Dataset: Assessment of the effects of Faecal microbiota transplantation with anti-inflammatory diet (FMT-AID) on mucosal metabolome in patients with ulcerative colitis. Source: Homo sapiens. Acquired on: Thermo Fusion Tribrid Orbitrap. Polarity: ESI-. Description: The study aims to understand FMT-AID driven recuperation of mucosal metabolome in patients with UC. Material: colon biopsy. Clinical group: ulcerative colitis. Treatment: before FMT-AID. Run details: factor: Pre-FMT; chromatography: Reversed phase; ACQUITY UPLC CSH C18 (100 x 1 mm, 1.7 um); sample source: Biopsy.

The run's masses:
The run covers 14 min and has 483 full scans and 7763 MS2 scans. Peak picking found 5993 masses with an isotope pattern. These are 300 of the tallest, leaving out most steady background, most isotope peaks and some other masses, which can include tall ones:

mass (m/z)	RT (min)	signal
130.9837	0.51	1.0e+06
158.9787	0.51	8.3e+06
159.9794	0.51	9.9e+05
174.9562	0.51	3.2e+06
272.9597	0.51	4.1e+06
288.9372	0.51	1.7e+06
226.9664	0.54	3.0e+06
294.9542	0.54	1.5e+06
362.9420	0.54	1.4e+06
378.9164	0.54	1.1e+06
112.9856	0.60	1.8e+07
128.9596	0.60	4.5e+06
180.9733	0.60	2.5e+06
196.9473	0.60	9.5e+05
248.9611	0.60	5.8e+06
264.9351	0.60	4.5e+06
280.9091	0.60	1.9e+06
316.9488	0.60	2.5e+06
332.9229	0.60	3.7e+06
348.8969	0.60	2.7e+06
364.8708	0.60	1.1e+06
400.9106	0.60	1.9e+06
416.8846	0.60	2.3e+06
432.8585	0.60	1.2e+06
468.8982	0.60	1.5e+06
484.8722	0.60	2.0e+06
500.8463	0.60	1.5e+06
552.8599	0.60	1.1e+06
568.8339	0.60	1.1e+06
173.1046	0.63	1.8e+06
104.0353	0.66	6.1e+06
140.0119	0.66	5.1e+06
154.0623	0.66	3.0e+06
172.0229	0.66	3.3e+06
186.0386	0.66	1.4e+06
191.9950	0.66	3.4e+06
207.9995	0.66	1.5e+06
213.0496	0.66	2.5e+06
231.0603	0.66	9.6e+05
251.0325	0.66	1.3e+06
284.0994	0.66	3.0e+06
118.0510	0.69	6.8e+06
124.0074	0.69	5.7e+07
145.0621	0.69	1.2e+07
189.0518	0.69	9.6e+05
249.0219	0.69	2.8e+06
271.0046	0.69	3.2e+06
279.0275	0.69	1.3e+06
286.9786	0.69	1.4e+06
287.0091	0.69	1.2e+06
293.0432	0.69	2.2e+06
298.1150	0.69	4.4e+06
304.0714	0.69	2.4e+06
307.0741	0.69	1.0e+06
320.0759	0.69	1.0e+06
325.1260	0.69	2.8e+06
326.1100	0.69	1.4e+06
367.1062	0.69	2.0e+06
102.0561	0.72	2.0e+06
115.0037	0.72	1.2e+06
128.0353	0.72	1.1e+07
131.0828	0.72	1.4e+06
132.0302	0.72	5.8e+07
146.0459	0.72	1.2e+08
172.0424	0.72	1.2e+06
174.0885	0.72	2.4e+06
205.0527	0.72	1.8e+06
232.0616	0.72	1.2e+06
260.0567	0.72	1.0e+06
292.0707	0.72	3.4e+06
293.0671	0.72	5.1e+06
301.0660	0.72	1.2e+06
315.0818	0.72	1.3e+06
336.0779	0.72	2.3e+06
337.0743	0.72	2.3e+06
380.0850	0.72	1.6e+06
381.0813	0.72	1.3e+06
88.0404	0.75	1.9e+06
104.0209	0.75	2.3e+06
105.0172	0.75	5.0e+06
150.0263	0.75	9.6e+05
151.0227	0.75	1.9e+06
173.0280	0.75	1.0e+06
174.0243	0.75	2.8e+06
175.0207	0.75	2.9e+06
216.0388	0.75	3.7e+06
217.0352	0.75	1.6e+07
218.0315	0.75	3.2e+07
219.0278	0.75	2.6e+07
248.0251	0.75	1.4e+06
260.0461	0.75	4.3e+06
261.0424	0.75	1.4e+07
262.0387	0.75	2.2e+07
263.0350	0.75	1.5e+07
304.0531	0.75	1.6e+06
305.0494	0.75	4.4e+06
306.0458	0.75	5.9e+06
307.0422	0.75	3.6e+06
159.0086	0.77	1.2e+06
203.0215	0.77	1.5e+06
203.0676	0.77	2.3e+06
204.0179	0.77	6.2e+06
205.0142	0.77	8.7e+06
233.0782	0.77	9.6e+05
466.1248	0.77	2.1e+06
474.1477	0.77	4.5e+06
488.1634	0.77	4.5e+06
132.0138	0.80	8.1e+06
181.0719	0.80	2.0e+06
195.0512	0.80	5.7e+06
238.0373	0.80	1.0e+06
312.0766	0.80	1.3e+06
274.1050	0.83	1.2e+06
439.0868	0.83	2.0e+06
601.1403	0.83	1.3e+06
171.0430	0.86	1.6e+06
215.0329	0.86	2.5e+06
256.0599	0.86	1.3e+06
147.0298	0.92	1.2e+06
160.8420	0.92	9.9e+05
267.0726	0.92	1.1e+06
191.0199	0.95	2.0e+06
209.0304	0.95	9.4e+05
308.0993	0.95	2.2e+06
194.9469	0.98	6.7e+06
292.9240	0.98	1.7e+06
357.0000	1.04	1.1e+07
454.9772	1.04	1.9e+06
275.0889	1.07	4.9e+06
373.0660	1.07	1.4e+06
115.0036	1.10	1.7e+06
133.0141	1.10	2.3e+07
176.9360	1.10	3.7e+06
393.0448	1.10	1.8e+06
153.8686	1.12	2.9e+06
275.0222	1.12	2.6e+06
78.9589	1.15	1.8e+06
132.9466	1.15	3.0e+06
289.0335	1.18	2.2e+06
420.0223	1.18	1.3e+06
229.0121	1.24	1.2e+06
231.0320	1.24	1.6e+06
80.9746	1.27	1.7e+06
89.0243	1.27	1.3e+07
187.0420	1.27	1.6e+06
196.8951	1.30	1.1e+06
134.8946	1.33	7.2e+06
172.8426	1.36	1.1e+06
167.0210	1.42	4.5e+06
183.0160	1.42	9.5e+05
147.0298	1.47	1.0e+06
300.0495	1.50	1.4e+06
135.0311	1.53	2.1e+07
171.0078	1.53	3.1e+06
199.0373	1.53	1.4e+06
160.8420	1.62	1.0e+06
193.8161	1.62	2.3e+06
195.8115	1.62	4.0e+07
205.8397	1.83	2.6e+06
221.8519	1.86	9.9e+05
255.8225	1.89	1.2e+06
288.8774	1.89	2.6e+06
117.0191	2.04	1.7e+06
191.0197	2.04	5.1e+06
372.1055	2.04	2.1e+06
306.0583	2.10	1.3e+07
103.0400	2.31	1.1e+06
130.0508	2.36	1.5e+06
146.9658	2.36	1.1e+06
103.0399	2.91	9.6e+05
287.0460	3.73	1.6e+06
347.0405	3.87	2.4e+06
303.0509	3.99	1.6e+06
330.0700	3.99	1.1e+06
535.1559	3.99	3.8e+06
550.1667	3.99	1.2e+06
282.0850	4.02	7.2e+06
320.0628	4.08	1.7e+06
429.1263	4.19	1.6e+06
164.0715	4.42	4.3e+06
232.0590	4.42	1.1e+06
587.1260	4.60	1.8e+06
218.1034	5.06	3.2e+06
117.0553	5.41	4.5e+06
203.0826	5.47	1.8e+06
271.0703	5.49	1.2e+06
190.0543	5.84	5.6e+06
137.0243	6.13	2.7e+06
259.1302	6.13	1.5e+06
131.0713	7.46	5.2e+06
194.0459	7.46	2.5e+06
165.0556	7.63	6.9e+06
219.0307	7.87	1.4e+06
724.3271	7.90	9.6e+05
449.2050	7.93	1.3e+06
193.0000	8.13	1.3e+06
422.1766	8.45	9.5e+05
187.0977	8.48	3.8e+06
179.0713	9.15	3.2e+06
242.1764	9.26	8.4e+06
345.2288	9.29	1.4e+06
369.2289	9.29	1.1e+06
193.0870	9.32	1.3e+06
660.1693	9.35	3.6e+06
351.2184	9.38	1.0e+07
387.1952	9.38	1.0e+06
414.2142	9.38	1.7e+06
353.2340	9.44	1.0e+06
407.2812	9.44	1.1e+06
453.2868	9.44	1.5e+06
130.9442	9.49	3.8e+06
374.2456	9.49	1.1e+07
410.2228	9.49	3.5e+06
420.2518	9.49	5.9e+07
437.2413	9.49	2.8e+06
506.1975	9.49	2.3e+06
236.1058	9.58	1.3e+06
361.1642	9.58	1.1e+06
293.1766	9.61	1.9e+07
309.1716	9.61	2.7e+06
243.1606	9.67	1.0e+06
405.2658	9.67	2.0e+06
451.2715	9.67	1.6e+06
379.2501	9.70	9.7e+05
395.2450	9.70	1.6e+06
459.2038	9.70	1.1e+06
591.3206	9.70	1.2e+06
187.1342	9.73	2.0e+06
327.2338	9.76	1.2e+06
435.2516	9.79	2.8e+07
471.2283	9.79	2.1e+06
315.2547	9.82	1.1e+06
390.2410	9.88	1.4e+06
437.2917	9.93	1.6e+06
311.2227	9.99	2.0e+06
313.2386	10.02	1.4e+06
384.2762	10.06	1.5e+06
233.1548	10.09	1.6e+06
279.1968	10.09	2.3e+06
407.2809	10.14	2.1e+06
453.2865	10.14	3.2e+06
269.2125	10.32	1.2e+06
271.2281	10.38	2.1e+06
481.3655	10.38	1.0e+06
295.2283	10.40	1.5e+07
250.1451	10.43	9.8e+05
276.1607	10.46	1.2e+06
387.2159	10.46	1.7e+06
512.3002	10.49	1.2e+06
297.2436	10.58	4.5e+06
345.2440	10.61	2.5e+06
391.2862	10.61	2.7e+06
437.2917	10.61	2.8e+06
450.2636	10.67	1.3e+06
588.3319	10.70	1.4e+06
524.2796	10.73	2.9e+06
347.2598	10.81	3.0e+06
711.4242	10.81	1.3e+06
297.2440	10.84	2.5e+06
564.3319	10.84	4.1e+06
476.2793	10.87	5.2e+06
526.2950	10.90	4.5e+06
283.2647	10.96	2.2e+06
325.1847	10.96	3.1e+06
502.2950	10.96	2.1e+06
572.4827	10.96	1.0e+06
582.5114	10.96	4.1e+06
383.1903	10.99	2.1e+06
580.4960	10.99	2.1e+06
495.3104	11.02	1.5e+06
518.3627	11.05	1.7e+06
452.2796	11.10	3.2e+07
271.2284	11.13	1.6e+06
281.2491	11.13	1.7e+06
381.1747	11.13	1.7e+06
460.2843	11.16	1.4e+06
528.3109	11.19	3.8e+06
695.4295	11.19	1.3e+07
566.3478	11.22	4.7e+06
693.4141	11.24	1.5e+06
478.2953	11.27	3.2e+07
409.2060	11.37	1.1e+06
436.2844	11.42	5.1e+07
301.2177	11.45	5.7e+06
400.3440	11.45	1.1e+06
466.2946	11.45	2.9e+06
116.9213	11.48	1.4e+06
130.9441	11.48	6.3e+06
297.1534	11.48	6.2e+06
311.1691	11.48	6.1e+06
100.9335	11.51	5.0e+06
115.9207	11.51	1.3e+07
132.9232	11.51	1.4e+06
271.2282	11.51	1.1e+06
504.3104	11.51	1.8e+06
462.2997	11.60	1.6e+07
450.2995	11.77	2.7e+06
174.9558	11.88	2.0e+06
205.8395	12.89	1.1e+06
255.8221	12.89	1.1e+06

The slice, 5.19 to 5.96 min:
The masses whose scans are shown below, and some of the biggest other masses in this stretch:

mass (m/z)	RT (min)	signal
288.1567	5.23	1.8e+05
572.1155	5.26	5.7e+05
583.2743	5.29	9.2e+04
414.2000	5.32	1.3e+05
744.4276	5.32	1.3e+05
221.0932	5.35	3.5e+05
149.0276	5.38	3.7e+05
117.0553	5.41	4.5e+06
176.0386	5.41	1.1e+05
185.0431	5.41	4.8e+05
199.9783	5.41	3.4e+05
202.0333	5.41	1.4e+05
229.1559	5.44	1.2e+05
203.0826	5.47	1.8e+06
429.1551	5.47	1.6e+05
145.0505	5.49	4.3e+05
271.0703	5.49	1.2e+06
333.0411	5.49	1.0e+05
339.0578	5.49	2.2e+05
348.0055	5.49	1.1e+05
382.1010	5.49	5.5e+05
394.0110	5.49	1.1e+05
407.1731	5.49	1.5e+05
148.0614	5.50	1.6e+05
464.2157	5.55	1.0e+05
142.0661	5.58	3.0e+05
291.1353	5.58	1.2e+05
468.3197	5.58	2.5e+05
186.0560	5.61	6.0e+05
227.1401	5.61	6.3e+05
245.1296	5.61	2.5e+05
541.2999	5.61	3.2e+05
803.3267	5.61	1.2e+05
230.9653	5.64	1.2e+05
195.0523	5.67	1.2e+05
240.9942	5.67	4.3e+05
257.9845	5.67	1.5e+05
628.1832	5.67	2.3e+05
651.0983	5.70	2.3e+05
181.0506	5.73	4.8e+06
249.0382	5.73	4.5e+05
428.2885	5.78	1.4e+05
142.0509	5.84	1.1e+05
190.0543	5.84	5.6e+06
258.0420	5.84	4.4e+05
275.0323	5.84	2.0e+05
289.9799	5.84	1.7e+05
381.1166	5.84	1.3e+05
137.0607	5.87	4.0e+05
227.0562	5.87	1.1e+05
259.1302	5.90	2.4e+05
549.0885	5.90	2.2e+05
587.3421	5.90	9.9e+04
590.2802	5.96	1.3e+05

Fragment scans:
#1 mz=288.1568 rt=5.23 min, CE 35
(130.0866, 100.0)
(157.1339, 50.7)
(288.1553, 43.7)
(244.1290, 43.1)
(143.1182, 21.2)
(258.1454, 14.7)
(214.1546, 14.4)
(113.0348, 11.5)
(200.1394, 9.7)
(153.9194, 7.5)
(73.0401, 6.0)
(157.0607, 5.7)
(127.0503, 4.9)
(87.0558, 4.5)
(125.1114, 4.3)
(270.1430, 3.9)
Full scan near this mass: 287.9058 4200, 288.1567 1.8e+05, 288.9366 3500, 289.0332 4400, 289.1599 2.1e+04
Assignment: Likely formula C12H23N3O5 ([M-H]-, ion C12H22N3O5-). (p = 0.95).
Peaks:
73.0401 C2H5N2O-
87.0558 C3H7N2O-
113.0348 C4H5N2O2-
127.0503 C5H7N2O2-
130.0866 C6H12NO2-
143.1182 C7H15N2O-
157.0607 C6H9N2O3-
157.1339 C8H17N2O-
200.1394 C9H18N3O2- loss of C3H4O3
214.1546 C10H20N3O2- loss of C2H2O3
244.1290 C10H18N3O4- loss of C2H4O
258.1454 C11H20N3O4- loss of CH2O
288.1553 C12H22N3O5- (precursor)
Structure candidates for C12H23N3O5 [M-H]-, most likely first:
13% Ser-Ala-Ile, CCC(C)C(NC(=O)C(C)NC(=O)C(N)CO)C(=O)O
10% Ser-Ala-Leu, CC(C)CC(NC(=O)C(C)NC(=O)C(N)CO)C(=O)O
77% none of these

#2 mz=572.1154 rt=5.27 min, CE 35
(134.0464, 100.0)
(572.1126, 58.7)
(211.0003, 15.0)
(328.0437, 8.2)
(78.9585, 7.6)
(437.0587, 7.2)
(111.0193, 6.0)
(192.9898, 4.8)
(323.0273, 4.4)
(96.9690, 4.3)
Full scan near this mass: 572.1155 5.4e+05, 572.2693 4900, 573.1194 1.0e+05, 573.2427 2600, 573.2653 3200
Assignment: Likely formula C19H24N7O12P ([M-H]-, ion C19H23N7O12P-). (p = 0.99).
Peaks:
78.9585 O3P-
96.9690 H2O4P-
111.0193 C4H3N2O2-
134.0464 C5H4N5-
192.9898 C5H6O6P-
211.0003 C5H8O7P-
572.1126 C19H23N7O12P- (precursor)
Structure candidates for C19H24N7O12P [M-H]-, most likely first:
48% Nc1ncnc2c1ncn2C1OC(CO)C(OP(=O)(O)OCC2OC(n3ccc(=O)[nH]c3=O)C(O)C2O)C1O
15% Uridylyladenosine, Nc1ncnc2c1ncn2C1OC(COP(=O)(O)OC2C(CO)OC(n3ccc(=O)[nH]c3=O)C2O)C(O)C1O
7% Nc1ncnc2c1ncn2C1OC(CO)C(O)C1OP(=O)(O)OCC1OC(n2ccc(=O)[nH]c2=O)C(O)C1O
5% Nc1ncnc2c1ncn2C1OC(COP(=O)(O)OC2C(O)C(CO)OC2n2ccc(O)nc2=O)C(O)C1O
25% none of these

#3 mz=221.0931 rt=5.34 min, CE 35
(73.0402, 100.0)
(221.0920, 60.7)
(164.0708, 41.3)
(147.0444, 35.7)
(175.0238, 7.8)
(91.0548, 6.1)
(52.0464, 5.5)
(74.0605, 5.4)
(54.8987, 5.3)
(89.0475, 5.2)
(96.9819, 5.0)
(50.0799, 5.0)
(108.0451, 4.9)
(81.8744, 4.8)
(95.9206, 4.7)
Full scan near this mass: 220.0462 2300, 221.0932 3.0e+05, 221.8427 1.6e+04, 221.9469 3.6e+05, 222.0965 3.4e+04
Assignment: Composition C11H13N2O3-; not identified further. (p = 1.00).
Peaks:
73.0402 C2H5N2O-
74.0605 C3H8NO-
91.0548 C7H7-
108.0451 C6H6NO-
147.0444 C9H7O2- loss of C2H6N2O
164.0708 C9H10NO2- loss of C2H3NO
221.0920 C11H13N2O3- (precursor)

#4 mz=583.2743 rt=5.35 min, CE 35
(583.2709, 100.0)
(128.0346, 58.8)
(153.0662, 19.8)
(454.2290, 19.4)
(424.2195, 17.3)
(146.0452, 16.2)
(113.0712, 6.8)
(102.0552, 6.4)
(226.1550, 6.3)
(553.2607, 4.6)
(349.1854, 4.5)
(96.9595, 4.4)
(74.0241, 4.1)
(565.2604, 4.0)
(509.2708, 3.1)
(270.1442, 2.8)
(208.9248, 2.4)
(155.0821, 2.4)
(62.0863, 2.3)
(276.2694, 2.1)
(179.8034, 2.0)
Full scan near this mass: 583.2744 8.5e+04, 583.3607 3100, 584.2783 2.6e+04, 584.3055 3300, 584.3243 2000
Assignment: Likely formula C25H40N6O10 ([M-H]-, ion C25H39N6O10-). (p = 0.98). Likely class: Polypeptides.
Peaks:
74.0241 C2H4NO2-
102.0552 C4H8NO2-
113.0712 C5H9N2O-
128.0346 C5H6NO3-
146.0452 C5H8NO4-
153.0662 C7H9N2O2-
155.0821 C7H11N2O2-
226.1550 C11H20N3O2-
270.1442 C12H20N3O4-
454.2290 C20H32N5O7-
509.2708 C23H37N6O7- loss of C2H2O3
553.2607 C24H37N6O9- loss of CH2O
565.2604 C25H37N6O9- loss of H2O
583.2709 C25H39N6O10- (precursor)

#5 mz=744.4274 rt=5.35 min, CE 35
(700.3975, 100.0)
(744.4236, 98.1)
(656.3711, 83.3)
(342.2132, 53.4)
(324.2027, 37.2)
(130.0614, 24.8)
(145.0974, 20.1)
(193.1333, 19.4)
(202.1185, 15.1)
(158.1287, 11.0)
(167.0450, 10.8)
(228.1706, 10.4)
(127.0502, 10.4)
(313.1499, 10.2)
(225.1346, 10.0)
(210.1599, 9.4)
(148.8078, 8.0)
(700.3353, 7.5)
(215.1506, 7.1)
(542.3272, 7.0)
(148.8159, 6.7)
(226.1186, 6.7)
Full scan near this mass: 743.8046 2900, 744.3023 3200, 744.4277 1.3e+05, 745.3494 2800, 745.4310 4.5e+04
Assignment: Formula: undetermined. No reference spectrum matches.

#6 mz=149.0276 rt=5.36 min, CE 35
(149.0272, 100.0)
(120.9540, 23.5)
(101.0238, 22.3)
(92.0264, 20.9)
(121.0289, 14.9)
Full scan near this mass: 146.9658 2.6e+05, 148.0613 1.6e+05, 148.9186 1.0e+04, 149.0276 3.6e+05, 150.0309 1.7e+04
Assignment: Best ion formula, uncertain: C5H9O3S-.

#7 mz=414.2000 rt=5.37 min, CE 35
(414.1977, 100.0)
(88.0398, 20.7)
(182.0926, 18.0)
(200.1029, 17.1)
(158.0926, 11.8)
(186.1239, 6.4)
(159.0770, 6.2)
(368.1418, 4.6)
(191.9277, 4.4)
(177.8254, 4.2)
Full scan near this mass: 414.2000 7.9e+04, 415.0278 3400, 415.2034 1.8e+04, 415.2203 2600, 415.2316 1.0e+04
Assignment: Likely formula C17H29N5O7 ([M-H]-, ion C17H28N5O7-). (p = 0.83).
Peaks:
88.0398 C3H6NO2-
158.0926 C6H12N3O2-
159.0770 C6H11N2O3-
182.0926 C8H12N3O2-
186.1239 C8H16N3O2-
200.1029 C8H14N3O3-
414.1977 C17H28N5O7- (precursor)
Structure candidates for C17H29N5O7 [M-H]-, most likely first:
23% CC(O)=NC(C)C(=O)NC(C)C(=O)NC(C)C(=O)NC(C)C(=O)NC(C)C(=O)O
77% none of these

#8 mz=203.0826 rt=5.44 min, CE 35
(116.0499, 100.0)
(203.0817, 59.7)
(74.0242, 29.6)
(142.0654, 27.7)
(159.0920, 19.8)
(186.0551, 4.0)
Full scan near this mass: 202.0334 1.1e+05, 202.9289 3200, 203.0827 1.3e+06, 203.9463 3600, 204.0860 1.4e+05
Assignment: Level 2: Tryptophan | C11H12N2O2 | [M-H]- | NC(Cc1c[nH]c2ccccc12)C(=O)O.
Peaks:
74.0242 C2H4NO2- glycinate
116.0499 C8H6N- loss of C3H5NO2
142.0654 C10H8N- loss of CH3NO2
159.0920 C10H11N2- loss of CO2
186.0551 C11H8NO2- loss of NH3
203.0817 C11H11N2O2- (precursor)

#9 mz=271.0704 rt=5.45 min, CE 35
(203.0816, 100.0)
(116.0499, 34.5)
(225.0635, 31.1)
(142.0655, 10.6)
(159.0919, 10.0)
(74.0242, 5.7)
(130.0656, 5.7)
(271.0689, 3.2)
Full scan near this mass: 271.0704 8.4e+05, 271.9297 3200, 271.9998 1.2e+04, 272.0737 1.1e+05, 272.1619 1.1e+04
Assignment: Comes out with scan 8, and together they fit one molecule, C11H12N2O2, as [M-H]- there and [M-H+HCOONa]- here. The ion is then C12H12N2NaO4-.
Peaks:
74.0242 C2H4NO2-
116.0499 C8H6N-
130.0656 C9H8N-
142.0655 C10H8N-
159.0919 C10H11N2-
203.0816 C11H11N2O2- loss of CHNaO2
225.0635 C11H10N2NaO2- loss of CH2O2
271.0689 C12H12N2NaO4- (precursor)

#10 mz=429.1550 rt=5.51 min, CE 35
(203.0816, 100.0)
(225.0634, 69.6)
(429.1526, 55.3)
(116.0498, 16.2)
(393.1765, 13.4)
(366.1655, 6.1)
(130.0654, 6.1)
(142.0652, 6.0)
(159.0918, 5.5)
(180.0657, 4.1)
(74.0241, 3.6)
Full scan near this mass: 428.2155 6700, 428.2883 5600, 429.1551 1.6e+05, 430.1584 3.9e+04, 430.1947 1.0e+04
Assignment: Appears at about the same time as scan 8, and the two masses fit one molecule, C11H12N2O2, as [M-H]- there and [2M+Na-2H]- here. That would make the ion C22H22N4NaO4-.
Peaks:
116.0498 C8H6N-
130.0654 C9H8N-
142.0652 C10H8N-
159.0918 C10H11N2-
180.0657 C9H10NO3-
203.0816 C11H11N2O2-
225.0634 C11H10N2NaO2-
429.1526 C22H22N4NaO4- (precursor)

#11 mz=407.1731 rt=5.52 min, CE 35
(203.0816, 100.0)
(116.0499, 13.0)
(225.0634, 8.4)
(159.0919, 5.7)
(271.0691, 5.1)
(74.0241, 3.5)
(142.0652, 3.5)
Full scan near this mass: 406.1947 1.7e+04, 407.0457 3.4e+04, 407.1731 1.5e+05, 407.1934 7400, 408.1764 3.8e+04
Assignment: Comes out with scan 8, and the two masses fit one molecule, C11H12N2O2, as [M-H]- there and [2M-H]- here. So this ion is probably C22H23N4O4-.
Peaks:
116.0499 C8H6N-
159.0919 C10H11N2-
203.0816 C11H11N2O2-

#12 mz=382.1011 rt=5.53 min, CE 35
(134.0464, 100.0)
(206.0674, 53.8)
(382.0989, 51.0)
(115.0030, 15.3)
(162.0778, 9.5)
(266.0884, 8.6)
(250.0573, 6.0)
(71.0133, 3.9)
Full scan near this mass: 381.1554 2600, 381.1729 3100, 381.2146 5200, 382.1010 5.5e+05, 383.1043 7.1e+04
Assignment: Level 2: S-N6-succinyladenosine | C14H17N5O8 | [M-H]- | O=C(O)CC(Nc1ncnc2c1ncn2C1OC(CO)C(O)C1O)C(=O)O.
Peaks:
71.0133 C3H3O2-
115.0030 C4H3O4-
134.0464 C5H4N5- deprotonated adenine
162.0778 C7H8N5-
206.0674 C8H8N5O2-
250.0573 C9H8N5O4-
266.0884 C10H12N5O4-
382.0989 C14H16N5O8- (precursor)

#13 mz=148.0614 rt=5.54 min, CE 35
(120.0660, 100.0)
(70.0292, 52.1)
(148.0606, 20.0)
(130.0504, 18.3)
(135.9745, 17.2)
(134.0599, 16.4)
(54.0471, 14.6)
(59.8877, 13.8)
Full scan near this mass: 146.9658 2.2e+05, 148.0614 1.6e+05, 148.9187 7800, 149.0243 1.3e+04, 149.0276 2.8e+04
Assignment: Best ion formula, uncertain: C5H10NO4-. (p = 0.78).
Peaks:
70.0292 C3H4NO- loss of C2H6O3
120.0660 C4H10NO3- loss of CO
130.0504 C5H8NO3- loss of H2O
148.0606 C5H10NO4- (precursor)
Structure candidates for C5H11NO4 [M-H]-, most likely first:
35% N-[1,3-dihydroxy-2-(hydroxymethyl)propan-2-yl]formamide, O=CNC(CO)(CO)CO
10% N-(2,3,4-trihydroxybutyl)formamide, O=CNCC(O)C(O)CO
4% N-(1,3,4-trihydroxybutan-2-yl)formamide, O=CNC(CO)C(O)CO
51% none of these

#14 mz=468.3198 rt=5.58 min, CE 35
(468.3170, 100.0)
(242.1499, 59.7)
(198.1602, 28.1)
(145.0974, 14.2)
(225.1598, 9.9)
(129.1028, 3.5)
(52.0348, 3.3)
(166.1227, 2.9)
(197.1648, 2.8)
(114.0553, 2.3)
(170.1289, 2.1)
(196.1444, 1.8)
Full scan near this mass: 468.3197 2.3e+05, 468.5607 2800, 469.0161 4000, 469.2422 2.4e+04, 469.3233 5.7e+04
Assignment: Likely formula C23H43N5O5 ([M-H]-, ion C23H42N5O5-). (p = 0.98). Likely class: Polypeptides.
Peaks:
129.1028 C6H13N2O-
145.0974 C6H13N2O2-
166.1227 C10H16NO-
197.1648 C11H21N2O-
198.1602 C10H20N3O-
225.1598 C12H21N2O2-
242.1499 C11H20N3O3-
468.3170 C23H42N5O5- (precursor)
Structure candidates for C23H43N5O5 [M-H]-, most likely first:
4% CCC(C)C(NC(=O)C(N)CC(C)C)C(=O)N1CCCC1C(=O)NC(CCCCN)C(=O)O (in silico)
3% CCC(C)C(N)C(=O)NC(CC(C)C)C(=O)N1CCCC1C(=O)NC(CCCCN)C(=O)O (in silico)
3% CCC(C)C(N)C(=O)NC(C(=O)N1CCCC1C(=O)NC(CCCCN)C(=O)O)C(C)CC (in silico)
90% none of these

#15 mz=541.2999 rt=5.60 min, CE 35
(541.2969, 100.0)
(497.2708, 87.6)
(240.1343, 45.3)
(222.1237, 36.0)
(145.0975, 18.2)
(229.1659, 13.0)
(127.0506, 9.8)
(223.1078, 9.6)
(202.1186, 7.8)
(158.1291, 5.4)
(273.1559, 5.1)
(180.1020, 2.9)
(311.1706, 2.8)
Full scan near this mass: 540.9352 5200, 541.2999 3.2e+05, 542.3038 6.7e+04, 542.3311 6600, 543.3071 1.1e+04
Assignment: Likely formula C24H42N6O8 ([M-H]-, ion C24H41N6O8-). (p = 0.99). Likely class: Polypeptides.
Peaks:
127.0506 C5H7N2O2-
145.0975 C6H13N2O2-
158.1291 C7H16N3O-
202.1186 C8H16N3O3-
222.1237 C11H16N3O2-
223.1078 C11H15N2O3-
229.1659 C10H21N4O2-
240.1343 C11H18N3O3-
273.1559 C11H21N4O4-
497.2708 C22H37N6O7- loss of C2H4O
541.2969 C24H41N6O8- (precursor)

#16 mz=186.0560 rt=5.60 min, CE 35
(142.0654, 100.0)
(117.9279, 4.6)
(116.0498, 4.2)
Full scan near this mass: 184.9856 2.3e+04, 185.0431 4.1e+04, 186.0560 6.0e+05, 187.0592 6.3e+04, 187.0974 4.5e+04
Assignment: Likely formula C11H9NO2 ([M-H]-, ion C11H8NO2-). (p = 0.99).
Peaks:
116.0498 C8H6N- loss of C3H2O2
142.0654 C10H8N- loss of CO2
Structure candidates for C11H9NO2 [M-H]-, most likely first:
36% Indoleacrylic acid, O=C(O)C=Cc1c[nH]c2ccccc12
64% none of these

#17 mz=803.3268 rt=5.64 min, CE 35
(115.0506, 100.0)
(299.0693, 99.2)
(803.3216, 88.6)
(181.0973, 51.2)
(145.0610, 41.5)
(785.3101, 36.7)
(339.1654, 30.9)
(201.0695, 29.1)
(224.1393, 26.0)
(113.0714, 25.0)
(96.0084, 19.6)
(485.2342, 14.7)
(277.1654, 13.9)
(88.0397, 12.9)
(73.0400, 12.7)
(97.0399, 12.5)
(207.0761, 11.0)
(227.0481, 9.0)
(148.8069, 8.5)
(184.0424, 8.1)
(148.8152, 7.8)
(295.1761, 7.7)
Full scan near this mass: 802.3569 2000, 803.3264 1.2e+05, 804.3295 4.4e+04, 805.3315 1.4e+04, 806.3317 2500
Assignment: Precursor loses H2O to 785.3101. Formula: undetermined. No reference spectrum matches.

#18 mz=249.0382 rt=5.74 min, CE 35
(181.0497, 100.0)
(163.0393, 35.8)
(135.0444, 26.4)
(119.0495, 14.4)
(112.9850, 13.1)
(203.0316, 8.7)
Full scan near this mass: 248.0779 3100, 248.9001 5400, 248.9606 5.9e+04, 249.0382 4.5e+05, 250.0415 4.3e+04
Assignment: Composition C10H10NaO6-; not identified further. Another ion of the same compound would help confirm this. (p = 0.98).
Peaks:
112.9850 C2H2NaO4-
119.0495 C8H7O-
135.0444 C8H7O2-
163.0393 C9H7O3- loss of CH3NaO3
181.0497 C9H9O4- loss of CHNaO2
203.0316 C9H8NaO4- loss of CH2O2

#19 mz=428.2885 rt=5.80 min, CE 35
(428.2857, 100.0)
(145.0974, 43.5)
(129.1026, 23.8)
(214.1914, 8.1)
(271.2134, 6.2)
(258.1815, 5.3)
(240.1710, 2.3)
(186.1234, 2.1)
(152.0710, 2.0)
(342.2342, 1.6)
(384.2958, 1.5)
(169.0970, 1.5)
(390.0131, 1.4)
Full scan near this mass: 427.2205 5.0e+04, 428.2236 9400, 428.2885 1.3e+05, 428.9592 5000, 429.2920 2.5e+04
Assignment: Likely formula C20H39N5O5 ([M-H]-, ion C20H38N5O5-). (p = 0.99).
Peaks:
129.1026 C6H13N2O-
145.0974 C6H13N2O2-
152.0710 C8H10NO2-
186.1234 C8H16N3O2-
214.1914 C11H24N3O-
240.1710 C12H22N3O2-
258.1815 C12H24N3O3-
428.2857 C20H38N5O5- (precursor)

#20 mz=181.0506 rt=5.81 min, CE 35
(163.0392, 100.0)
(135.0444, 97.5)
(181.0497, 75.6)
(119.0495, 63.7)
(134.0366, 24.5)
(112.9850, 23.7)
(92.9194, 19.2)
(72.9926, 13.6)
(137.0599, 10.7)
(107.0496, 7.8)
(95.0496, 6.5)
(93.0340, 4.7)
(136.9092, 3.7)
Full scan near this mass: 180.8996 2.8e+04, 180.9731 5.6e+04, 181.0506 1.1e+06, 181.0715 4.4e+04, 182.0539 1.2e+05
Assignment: [M-H]-, C9H10O4, O=C(O)C(O)Cc1ccc(O)cc1, Hydroxyphenyllactic acid [level 2] Could also be 4-Hydroxyphenyllactic acid (CC(O)(C(=O)O)c1ccc(O)cc1).
Peaks:
72.9926 C2HO3-
93.0340 C6H5O- loss of C3H4O3
107.0496 C7H7O- loss of C2H2O3
119.0495 C8H7O- loss of CH2O3
134.0366 C8H6O2-•
135.0444 C8H7O2- loss of CH2O2
163.0392 C9H7O3- loss of H2O
181.0497 C9H9O4- (precursor)

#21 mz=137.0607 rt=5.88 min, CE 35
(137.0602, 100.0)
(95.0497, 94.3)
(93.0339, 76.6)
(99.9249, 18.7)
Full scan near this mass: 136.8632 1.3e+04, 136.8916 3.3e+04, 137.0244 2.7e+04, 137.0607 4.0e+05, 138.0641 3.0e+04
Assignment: Likely formula C8H10O2 ([M-H]-, ion C8H9O2-). (p = 0.79).
Peaks:
93.0339 C6H5O- loss of C2H4O
95.0497 C6H7O- loss of C2H2O
137.0602 C8H9O2- (precursor)

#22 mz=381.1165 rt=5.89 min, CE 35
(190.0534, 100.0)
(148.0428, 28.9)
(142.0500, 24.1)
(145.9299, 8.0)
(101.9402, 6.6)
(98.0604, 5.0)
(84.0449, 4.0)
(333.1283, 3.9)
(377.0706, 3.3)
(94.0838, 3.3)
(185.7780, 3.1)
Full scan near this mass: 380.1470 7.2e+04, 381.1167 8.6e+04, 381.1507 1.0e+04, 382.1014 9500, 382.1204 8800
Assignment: Composition C14H25N2O6S2-; not identified further. (p = 1.00).
Peaks:
98.0604 C5H8NO-
142.0500 C6H8NO3-
148.0428 C5H10NO2S-
190.0534 C7H12NO3S-

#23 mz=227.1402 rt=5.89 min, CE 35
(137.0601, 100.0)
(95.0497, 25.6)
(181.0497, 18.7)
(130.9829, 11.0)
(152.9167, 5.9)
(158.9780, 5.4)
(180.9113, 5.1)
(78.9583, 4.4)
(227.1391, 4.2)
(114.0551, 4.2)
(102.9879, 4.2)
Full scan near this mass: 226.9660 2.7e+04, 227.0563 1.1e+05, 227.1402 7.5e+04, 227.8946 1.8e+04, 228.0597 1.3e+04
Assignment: Likely formula C11H20N2O3 ([M-H]-, ion C11H19N2O3-). (p = 0.93).
Peaks:
95.0497 C6H7O-
114.0551 C5H8NO2-
137.0601 C8H9O2- loss of C3H10N2O
227.1391 C11H19N2O3- (precursor)
Structure candidates for C11H20N2O3 [M-H]-, most likely first:
8% Leucylproline, CC(C)CC(N)C(=O)N1CCCC1C(=O)O
4% H-Ile-Pro-OH, CCC(C)C(N)C(=O)N1CCCC1C(=O)O
88% none of these

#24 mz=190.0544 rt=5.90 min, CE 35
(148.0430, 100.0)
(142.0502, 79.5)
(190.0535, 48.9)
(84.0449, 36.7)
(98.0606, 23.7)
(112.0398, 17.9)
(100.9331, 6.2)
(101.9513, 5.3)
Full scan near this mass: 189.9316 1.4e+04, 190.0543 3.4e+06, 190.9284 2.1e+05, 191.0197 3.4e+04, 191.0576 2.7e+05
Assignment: Neutral formula C7H13NO3S ([M-H]-); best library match N-acetyl-dl-methionine, SMILES CSCCC(N=C(C)O)C(=O)O.
Peaks:
84.0449 C4H6NO-
98.0606 C5H8NO- loss of C2H4O2S
112.0398 C5H6NO2- loss of C2H6OS
142.0502 C6H8NO3- loss of CH4S
148.0430 C5H10NO2S- loss of C2H2O
190.0535 C7H12NO3S- (precursor)

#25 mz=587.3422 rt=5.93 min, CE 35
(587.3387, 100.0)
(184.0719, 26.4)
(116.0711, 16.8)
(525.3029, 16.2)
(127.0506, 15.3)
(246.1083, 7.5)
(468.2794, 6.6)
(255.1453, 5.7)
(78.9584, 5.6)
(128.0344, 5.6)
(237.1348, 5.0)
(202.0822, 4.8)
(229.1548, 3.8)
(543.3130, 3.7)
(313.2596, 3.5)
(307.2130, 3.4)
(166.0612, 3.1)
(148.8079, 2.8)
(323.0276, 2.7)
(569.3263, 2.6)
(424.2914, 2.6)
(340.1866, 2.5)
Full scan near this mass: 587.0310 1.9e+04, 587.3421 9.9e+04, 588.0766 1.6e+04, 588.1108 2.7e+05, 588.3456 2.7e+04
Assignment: Best ion formula, uncertain: C26H47N6O9-. (p = 0.57).
Peaks:
116.0711 C5H10NO2-
127.0506 C5H7N2O2-
128.0344 C5H6NO3-
166.0612 C7H8N3O2-
184.0719 C7H10N3O3-
202.0822 C7H12N3O4-
229.1548 C11H21N2O3-
237.1348 C11H17N4O2-
246.1083 C9H16N3O5-
255.1453 C11H19N4O3-
307.2130 C16H27N4O2-
313.2596 C16H33N4O2-
340.1866 C16H26N3O5-
424.2914 C21H38N5O4-
468.2794 C22H38N5O6-
569.3263 C26H45N6O8- loss of H2O
587.3387 C26H47N6O9- (precursor)

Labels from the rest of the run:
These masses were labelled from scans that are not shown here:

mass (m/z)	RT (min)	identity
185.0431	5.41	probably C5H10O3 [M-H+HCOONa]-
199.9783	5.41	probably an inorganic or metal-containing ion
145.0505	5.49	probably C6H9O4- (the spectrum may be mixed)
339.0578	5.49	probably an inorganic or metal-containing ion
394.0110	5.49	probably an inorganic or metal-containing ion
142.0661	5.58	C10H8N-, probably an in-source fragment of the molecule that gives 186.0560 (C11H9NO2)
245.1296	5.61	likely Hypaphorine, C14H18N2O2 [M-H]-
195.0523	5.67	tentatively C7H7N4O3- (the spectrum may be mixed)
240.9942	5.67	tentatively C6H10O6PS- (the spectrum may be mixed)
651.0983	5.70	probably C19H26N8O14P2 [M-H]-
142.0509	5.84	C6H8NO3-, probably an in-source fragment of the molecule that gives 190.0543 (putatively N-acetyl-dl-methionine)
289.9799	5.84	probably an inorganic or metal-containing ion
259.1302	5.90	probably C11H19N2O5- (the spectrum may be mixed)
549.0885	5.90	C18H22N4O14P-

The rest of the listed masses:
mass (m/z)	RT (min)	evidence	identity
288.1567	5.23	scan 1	probably C12H23N3O5 [M-H]-
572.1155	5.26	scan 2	probably C19H24N7O12P [M-H]-
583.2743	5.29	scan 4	probably C25H40N6O10 [M-H]-
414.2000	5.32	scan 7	probably C17H29N5O7 [M-H]-
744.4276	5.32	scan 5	unknown
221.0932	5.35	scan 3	C11H13N2O3-
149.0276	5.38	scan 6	tentatively C5H9O3S-
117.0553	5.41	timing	probably [M-H]- of the molecule that gives 185.0431 (C5H10O3)
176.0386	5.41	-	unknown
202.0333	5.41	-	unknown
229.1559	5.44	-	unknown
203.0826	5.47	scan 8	putatively Tryptophan, C11H12N2O2 [M-H]-
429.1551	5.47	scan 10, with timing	probably [2M+Na-2H]- of the molecule that gives 203.0826 (putatively Tryptophan)
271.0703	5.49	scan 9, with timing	probably [M-H+HCOONa]- of the molecule that gives 203.0826 (putatively Tryptophan)
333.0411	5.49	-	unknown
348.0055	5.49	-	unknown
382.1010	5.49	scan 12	putatively S-N6-succinyladenosine, C14H17N5O8 [M-H]-
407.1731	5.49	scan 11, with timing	probably [2M-H]- of the molecule that gives 203.0826 (putatively Tryptophan)
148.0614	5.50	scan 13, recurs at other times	tentatively C5H10NO4- (perhaps background, or a peak's tail)
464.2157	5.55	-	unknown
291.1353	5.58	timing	probably [M+HCOO]- of the molecule that gives 245.1296 (likely Hypaphorine)
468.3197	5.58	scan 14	probably C23H43N5O5 [M-H]-
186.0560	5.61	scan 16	probably C11H9NO2 [M-H]-
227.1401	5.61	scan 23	probably C11H20N2O3 [M-H]-
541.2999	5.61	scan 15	probably C24H42N6O8 [M-H]-
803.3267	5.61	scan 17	unknown
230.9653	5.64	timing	probably [M+Cl]- of the molecule that gives 240.9942 (tentatively C5H9O4PS)
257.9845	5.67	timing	probably [M+NO3]- of the molecule that gives 240.9942 (tentatively C5H9O4PS)
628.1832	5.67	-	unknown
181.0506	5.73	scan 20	putatively Hydroxyphenyllactic acid or an isomer, C9H10O4 [M-H]-
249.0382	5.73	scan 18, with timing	probably [M-H+HCOONa]- of the molecule that gives 181.0506 (putatively Hydroxyphenyllactic acid or an isomer)
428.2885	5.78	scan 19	probably C20H39N5O5 [M-H]-
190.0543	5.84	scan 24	putatively N-acetyl-dl-methionine, C7H13NO3S [M-H]-
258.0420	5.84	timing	probably [M-H+HCOONa]- of the molecule that gives 190.0543 (putatively N-acetyl-dl-methionine)
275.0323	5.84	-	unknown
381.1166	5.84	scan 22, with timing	probably [2M-H]- of the molecule that gives 190.0543 (putatively N-acetyl-dl-methionine)
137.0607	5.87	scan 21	probably C8H10O2 [M-H]-
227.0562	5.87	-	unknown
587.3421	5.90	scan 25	tentatively C26H47N6O9-
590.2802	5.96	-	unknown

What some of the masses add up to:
- At 5.41 min, 2 masses probably come from one molecule, C5H10O3: 185.0431 [M-H+HCOONa]- and 117.0553 [M-H]-.
- At 5.47 min, 4 masses probably come from one molecule, putatively Tryptophan (C11H12N2O2): 203.0826 [M-H]-, 271.0703 [M-H+HCOONa]-, 407.1731 [2M-H]- and 429.1551 [2M+Na-2H]-.
- At 5.61 min, 2 masses probably come from one molecule, likely Hypaphorine (C14H18N2O2): 245.1296 [M-H]- and 291.1353 [M+HCOO]-.
- At 5.61 min, 2 masses probably come from one molecule, C11H9NO2: 186.0560 [M-H]- and 142.0661 fragment.
- At 5.67 min, 3 masses probably come from one molecule, C5H9O4PS: 240.9942 [M+HCOO]-, 230.9653 [M+Cl]- and 257.9845 [M+NO3]-.
- At 5.73 min, 2 masses probably come from one molecule, putatively Hydroxyphenyllactic acid or an isomer (C9H10O4): 181.0506 [M-H]- and 249.0382 [M-H+HCOONa]-.
- At 5.84 min, 4 masses probably come from one molecule, putatively N-acetyl-dl-methionine (C7H13NO3S): 190.0543 [M-H]-, 258.0420 [M-H+HCOONa]-, 381.1166 [2M-H]- and 142.0509 fragment.